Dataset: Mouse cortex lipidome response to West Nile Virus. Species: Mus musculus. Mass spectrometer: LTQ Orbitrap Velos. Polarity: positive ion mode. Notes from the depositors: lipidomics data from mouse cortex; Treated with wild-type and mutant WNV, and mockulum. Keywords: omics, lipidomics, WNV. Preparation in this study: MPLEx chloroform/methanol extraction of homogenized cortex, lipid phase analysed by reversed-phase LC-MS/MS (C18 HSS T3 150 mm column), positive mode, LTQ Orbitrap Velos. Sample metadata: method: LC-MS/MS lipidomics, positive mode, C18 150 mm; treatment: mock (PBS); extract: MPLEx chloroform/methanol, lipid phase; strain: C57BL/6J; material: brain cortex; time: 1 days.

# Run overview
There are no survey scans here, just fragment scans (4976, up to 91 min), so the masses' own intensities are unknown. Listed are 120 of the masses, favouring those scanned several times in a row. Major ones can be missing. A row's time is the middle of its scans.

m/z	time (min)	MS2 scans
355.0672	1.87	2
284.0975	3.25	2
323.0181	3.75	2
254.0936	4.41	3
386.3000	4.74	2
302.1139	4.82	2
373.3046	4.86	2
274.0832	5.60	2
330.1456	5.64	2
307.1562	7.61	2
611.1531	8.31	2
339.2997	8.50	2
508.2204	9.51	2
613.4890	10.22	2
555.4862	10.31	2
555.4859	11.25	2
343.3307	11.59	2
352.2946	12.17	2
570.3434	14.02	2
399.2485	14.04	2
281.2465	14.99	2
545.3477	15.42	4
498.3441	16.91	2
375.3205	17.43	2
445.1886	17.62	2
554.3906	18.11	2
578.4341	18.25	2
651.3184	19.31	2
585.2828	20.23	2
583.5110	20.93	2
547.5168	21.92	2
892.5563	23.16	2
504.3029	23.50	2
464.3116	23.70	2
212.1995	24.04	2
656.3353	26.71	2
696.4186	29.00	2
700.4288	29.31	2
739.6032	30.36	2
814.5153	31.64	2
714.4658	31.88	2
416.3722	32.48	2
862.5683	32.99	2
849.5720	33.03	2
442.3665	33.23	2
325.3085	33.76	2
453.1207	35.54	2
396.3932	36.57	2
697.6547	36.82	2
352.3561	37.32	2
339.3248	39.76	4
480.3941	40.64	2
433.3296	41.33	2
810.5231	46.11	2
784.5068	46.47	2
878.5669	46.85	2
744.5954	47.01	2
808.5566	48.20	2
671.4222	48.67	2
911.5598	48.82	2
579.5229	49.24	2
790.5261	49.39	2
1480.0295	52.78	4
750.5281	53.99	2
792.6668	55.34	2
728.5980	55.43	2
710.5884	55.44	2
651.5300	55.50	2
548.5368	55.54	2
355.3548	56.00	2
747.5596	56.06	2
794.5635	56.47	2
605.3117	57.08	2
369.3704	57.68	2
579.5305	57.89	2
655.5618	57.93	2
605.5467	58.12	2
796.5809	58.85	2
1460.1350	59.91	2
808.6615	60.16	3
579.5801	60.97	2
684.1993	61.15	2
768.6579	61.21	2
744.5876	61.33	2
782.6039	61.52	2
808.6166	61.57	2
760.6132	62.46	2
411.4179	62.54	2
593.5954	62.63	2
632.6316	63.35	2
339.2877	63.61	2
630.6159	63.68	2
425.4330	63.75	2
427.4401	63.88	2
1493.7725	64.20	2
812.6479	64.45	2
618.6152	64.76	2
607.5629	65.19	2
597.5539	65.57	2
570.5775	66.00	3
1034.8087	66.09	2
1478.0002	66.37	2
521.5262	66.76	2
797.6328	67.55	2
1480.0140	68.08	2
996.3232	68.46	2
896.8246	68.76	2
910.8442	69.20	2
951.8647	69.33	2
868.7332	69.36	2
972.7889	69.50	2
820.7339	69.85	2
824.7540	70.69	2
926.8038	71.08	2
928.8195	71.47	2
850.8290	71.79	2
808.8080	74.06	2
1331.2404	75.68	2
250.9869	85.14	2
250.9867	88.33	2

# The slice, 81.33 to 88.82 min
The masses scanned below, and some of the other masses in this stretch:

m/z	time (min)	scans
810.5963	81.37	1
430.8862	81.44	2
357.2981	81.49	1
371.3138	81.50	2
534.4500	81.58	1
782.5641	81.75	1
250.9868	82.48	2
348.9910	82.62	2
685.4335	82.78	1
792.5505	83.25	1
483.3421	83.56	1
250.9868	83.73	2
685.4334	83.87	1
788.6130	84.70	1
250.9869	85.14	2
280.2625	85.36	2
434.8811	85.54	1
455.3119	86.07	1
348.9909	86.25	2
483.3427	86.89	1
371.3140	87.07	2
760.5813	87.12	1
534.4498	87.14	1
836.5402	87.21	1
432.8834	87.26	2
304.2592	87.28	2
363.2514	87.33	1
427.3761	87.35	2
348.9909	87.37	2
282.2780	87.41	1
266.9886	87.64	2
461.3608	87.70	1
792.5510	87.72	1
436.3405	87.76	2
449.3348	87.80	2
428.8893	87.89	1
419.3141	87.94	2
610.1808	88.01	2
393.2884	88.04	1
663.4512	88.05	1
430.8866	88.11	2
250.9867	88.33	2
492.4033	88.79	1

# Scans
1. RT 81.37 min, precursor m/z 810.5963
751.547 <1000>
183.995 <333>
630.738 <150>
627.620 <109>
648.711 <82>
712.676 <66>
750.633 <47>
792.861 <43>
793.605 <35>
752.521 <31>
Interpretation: Tentative composition C46H85NO8P+.
Annotated peaks:
  751.547 = C43H78NO7P+•

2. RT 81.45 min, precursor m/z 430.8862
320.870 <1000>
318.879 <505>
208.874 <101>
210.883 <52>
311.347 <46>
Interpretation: Likely inorganic or metal-containing ion.

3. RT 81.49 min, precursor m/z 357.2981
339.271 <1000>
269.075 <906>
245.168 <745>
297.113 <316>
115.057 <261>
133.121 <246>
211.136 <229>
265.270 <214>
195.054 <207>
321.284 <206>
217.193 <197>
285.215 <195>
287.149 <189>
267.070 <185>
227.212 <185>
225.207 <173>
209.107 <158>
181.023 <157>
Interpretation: Tentative composition C21H41O4+. Much of the strong signal is not assigned to this ion.

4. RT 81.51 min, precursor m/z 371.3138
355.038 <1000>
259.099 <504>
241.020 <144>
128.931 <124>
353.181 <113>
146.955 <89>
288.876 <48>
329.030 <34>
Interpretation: Composition C22H43O4+; not identified further. This scan alone may not settle the call. Much of the strong signal is not assigned to this ion.

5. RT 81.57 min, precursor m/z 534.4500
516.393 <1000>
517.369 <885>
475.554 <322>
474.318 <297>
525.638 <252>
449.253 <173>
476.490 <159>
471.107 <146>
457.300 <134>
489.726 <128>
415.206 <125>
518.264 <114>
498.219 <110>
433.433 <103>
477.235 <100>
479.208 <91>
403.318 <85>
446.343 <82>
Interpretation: Tentative composition C33H60NO4+. This scan alone may not settle the call. Much of the strong signal is not assigned to this ion.

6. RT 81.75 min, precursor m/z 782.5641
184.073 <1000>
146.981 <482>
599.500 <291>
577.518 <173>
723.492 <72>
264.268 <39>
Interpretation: Composition C42H82NNaO8P+; not identified further. Class: Glycerophospholipids.
Annotated peaks:
  146.981 = C2H5NaO4P+
  723.492 = C39H73NaO8P+ (loss of C3H9N)

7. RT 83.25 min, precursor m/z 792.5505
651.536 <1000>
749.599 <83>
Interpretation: Fragments are those of a phosphatidylethanolamine. Mass fits PE 40:6, C45H78NO8P, as [M+H]+. Only the total of carbons and double bonds is known.
Annotated peaks:
  651.536 = C43H71O4+

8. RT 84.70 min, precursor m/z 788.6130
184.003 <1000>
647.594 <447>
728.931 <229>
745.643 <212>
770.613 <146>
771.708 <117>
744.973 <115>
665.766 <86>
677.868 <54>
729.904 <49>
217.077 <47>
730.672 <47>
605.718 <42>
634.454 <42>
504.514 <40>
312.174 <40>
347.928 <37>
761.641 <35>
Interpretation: Lipid: PE 39:1 (C44H86NO8P, [M+H]+). Sum composition; the individual chains are not resolved.
Annotated peaks:
  647.594 = C42H79O4+

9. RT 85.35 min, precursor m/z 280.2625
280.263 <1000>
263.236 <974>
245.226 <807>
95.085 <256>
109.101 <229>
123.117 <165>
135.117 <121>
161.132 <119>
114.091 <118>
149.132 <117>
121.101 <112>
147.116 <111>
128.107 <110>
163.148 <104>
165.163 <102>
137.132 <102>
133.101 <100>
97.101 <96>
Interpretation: Probably FA 18:2 amide, C18H33NO, as [M+H]+.
Annotated peaks:
  95.085 = C7H11+
  97.101 = C7H13+
  109.101 = C8H13+
  114.091 = C6H12NO+
  121.101 = C9H13+
  123.117 = C9H15+
  128.107 = C7H14NO+
  133.101 = C10H13+
  135.117 = C10H15+
  137.132 = C10H17+
  147.116 = C11H15+
  149.132 = C11H17+
  163.148 = C12H19+
  165.163 = C12H21+
  245.226 = C18H29+ (loss of H2O + NH3)
  263.236 = C18H31O+ (loss of NH3)
  280.263 = precursor

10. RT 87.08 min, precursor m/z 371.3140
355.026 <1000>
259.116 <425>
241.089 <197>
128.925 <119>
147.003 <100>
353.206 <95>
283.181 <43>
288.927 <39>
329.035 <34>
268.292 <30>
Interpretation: Composition C22H43O4+; not identified further. This scan alone may not settle the call. Much of the strong signal is not assigned to this ion.

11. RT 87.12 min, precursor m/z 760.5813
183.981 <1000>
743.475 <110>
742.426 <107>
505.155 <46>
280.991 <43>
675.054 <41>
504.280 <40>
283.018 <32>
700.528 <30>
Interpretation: Composition C42H83NO8P+; not identified further. This scan alone may not settle the call. Much of the strong signal is not assigned to this ion.

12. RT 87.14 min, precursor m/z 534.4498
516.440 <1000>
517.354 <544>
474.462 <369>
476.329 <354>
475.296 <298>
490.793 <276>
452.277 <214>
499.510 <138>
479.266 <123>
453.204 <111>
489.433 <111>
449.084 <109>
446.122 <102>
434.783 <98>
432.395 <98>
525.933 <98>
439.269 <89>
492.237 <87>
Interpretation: Tentative composition C33H60NO4+.

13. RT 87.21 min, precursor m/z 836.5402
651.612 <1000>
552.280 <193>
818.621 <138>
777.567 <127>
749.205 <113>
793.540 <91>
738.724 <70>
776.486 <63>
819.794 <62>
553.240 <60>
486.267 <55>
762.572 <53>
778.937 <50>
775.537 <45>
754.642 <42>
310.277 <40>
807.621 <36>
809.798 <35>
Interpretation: Tentative composition C46H79NO10P+. This scan alone may not settle the call.

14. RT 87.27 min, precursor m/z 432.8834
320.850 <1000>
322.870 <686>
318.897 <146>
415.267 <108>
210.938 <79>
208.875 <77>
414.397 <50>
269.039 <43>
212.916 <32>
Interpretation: Likely inorganic or metal-containing ion.

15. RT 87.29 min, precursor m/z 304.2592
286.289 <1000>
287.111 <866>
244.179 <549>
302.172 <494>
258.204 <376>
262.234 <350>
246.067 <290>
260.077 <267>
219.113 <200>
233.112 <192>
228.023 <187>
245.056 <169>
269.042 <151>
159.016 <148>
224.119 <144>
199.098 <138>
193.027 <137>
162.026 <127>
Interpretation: Composition C18H35NNaO+; not identified further. Another ion of the same compound would help confirm this. Much of the strong signal is not assigned to this ion.

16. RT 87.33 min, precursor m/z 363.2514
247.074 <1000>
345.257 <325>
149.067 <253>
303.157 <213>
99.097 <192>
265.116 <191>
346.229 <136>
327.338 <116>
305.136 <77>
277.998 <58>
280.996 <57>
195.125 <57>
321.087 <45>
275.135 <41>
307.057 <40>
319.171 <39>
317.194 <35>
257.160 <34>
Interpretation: Tentative composition C22H35O4+. This scan alone may not settle the call. Much of the strong signal is not assigned to this ion.

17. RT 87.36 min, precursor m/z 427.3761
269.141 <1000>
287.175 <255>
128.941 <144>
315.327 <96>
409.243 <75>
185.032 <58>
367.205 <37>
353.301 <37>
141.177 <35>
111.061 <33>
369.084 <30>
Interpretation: Tentative composition C26H51O4+. Much of the strong signal is not assigned to this ion.

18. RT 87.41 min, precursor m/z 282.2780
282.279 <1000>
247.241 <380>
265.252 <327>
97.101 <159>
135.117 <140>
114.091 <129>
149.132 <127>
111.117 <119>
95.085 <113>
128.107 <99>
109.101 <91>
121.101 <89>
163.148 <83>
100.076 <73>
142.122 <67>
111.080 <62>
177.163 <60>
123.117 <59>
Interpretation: A weak lead: FA 18:1 amide, C18H35NO, [M+H]+.
Annotated peaks:
  95.085 = C7H11+
  97.101 = C7H13+
  100.076 = C5H10NO+
  109.101 = C8H13+
  111.080 = C7H11O+
  111.117 = C8H15+
  114.091 = C6H12NO+
  121.101 = C9H13+
  123.117 = C9H15+
  128.107 = C7H14NO+
  135.117 = C10H15+
  142.122 = C8H16NO+
  149.132 = C11H17+
  247.241 = C18H31+ (loss of H2O + NH3)
  265.252 = C18H33O+ (loss of NH3)
  282.279 = precursor

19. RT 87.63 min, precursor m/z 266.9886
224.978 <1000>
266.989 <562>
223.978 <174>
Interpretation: Likely inorganic or metal-containing ion.

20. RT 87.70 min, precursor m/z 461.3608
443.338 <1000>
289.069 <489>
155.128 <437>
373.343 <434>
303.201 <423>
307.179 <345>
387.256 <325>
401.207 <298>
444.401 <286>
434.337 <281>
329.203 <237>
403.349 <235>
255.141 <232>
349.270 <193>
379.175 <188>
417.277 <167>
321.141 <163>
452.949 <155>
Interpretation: Fragments with one fitting formula: 155.128 C7H15N4+.

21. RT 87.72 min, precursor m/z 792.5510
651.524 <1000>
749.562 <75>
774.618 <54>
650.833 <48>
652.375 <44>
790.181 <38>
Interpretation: Tentative composition C45H79NO8P+.

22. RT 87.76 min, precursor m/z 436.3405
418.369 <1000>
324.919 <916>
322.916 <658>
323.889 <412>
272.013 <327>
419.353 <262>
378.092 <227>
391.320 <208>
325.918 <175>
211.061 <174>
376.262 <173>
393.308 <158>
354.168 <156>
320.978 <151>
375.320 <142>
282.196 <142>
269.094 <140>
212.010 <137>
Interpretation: Tentative composition C26H46NO4+. This scan alone may not settle the call. Much of the strong signal is not assigned to this ion.

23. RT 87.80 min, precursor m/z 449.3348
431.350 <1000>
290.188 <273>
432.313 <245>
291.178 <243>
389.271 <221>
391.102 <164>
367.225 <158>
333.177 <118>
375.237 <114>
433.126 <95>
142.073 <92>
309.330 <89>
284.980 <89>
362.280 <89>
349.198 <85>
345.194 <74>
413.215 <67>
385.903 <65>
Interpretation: Tentative composition C26H45N2O4+. This scan alone may not settle the call.

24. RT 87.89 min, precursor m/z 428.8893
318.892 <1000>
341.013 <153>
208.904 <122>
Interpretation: Composition C9H16Cl6O4P+; not identified further. This scan alone may not settle the call.

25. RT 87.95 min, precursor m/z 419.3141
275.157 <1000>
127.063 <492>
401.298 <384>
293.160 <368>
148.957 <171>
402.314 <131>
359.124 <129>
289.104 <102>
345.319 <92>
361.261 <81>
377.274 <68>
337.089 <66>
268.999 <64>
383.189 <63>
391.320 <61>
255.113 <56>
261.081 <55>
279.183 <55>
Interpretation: Tentative composition C26H43O4+. Much of the strong signal is not assigned to this ion.

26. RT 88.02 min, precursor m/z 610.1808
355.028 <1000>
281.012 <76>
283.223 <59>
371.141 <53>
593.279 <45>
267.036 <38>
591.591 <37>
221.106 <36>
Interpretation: Likely siloxane background ion. This scan alone may not settle the call.

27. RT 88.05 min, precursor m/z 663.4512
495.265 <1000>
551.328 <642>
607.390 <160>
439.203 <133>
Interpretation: [M+H]+ of C42H63O4P, probably Tris(2,4-di-tert-butylphenyl)phosphate, CC(C)(C)c1ccc(OP(=O)(Oc2ccc(C(C)(C)C)cc2C(C)(C)C)Oc2ccc(C(C)(C)C)cc2C(C)(C)C)c(C(C)(C)C)c1.
Chance of each structure for C42H63O4P [M+H]+:
  Tris(2,4-di-tert-butylphenyl)phosphate, CC(C)(C)c1ccc(OP(=O)(Oc2ccc(C(C)(C)C)cc2C(C)(C)C)Oc2ccc(C(C)(C)C)cc2C(C)(C)C)c(C(C)(C)C)c1 80%
  tris(3,5-ditert-butylphenyl) phosphate, CC(C)(C)c1cc(OP(=O)(Oc2cc(C(C)(C)C)cc(C(C)(C)C)c2)Oc2cc(C(C)(C)C)cc(C(C)(C)C)c2)cc(C(C)(C)C)c1 4%
  none of these 16%
Annotated peaks:
  439.203 = C26H32O4P+
  495.265 = C30H40O4P+
  551.328 = C34H48O4P+
  607.390 = C38H56O4P+ (loss of C4H8)

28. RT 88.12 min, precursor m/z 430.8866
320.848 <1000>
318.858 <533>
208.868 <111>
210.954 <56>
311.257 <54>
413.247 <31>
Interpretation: Likely inorganic or metal-containing ion. This scan alone may not settle the call.

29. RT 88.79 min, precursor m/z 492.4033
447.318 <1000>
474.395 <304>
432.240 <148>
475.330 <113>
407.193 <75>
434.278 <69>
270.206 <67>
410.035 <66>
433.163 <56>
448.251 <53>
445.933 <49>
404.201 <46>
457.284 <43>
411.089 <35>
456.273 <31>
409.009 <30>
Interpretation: Tentative composition C30H54NO4+. Much of the strong signal is not assigned to this ion.

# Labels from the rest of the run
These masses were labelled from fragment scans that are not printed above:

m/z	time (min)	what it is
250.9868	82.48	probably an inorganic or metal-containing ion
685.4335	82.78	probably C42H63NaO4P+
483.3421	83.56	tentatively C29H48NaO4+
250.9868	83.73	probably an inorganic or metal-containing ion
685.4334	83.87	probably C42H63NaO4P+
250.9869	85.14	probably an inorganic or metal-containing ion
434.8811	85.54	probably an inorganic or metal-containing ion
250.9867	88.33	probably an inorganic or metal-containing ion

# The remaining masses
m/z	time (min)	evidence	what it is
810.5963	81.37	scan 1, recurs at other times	tentatively C46H85NO8P+ (perhaps background, or a peak's tail)
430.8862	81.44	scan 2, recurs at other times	probably an inorganic or metal-containing ion (perhaps background, or a peak's tail)
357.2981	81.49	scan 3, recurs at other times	tentatively C21H41O4+ (the spectrum may be mixed) (perhaps background, or a peak's tail)
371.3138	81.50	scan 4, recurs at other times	probably C22H43O4+ (the spectrum may be mixed) (perhaps background, or a peak's tail)
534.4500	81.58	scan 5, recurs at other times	tentatively C33H60NO4+ (the spectrum may be mixed) (perhaps background, or a peak's tail)
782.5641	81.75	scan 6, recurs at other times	C42H82NNaO8P+ (perhaps background, or a peak's tail)
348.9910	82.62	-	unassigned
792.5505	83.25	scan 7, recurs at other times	PE 40:6, C45H78NO8P [M+H]+ (perhaps background, or a peak's tail)
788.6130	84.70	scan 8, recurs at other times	PE 39:1, C44H86NO8P [M+H]+ (perhaps background, or a peak's tail)
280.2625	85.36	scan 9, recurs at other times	likely FA 18:2 amide, C18H33NO [M+H]+ (perhaps background, or a peak's tail)
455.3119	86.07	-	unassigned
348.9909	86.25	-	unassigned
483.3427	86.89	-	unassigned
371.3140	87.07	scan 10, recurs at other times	probably C22H43O4+ (the spectrum may be mixed) (perhaps background, or a peak's tail)
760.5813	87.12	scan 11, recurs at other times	probably C42H83NO8P+ (the spectrum may be mixed) (perhaps background, or a peak's tail)
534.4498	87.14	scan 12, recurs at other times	tentatively C33H60NO4+ (perhaps background, or a peak's tail)
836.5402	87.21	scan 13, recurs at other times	tentatively C46H79NO10P+ (perhaps background, or a peak's tail)
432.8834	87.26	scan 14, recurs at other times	probably an inorganic or metal-containing ion (perhaps background, or a peak's tail)
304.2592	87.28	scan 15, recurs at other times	probably C18H35NNaO+ (the spectrum may be mixed) (perhaps background, or a peak's tail)
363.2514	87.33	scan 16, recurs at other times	tentatively C22H35O4+ (the spectrum may be mixed) (perhaps background, or a peak's tail)
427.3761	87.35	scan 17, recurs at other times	tentatively C26H51O4+ (the spectrum may be mixed) (perhaps background, or a peak's tail)
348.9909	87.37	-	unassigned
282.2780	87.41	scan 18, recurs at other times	tentatively FA 18:1 amide, C18H35NO [M+H]+, usually a lab contaminant (perhaps background, or a peak's tail)
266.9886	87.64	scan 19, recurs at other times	probably an inorganic or metal-containing ion (perhaps background, or a peak's tail)
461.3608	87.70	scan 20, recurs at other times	unassigned (perhaps background, or a peak's tail)
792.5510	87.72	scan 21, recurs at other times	tentatively C45H79NO8P+ (perhaps background, or a peak's tail)
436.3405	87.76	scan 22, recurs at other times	tentatively C26H46NO4+ (the spectrum may be mixed) (perhaps background, or a peak's tail)
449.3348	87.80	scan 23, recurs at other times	tentatively C26H45N2O4+ (perhaps background, or a peak's tail)
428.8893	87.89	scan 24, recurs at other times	probably C9H16Cl6O4P+ (perhaps background, or a peak's tail)
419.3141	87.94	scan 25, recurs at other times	tentatively C26H43O4+ (the spectrum may be mixed) (perhaps background, or a peak's tail)
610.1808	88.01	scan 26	probably a siloxane background ion
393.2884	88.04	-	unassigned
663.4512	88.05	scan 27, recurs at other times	likely Tris(2,4-di-tert-butylphenyl)phosphate, C42H63O4P [M+H]+, usually a lab contaminant (perhaps background, or a peak's tail)
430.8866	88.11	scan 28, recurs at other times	probably an inorganic or metal-containing ion (perhaps background, or a peak's tail)
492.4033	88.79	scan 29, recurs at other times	tentatively C30H54NO4+ (the spectrum may be mixed) (perhaps background, or a peak's tail)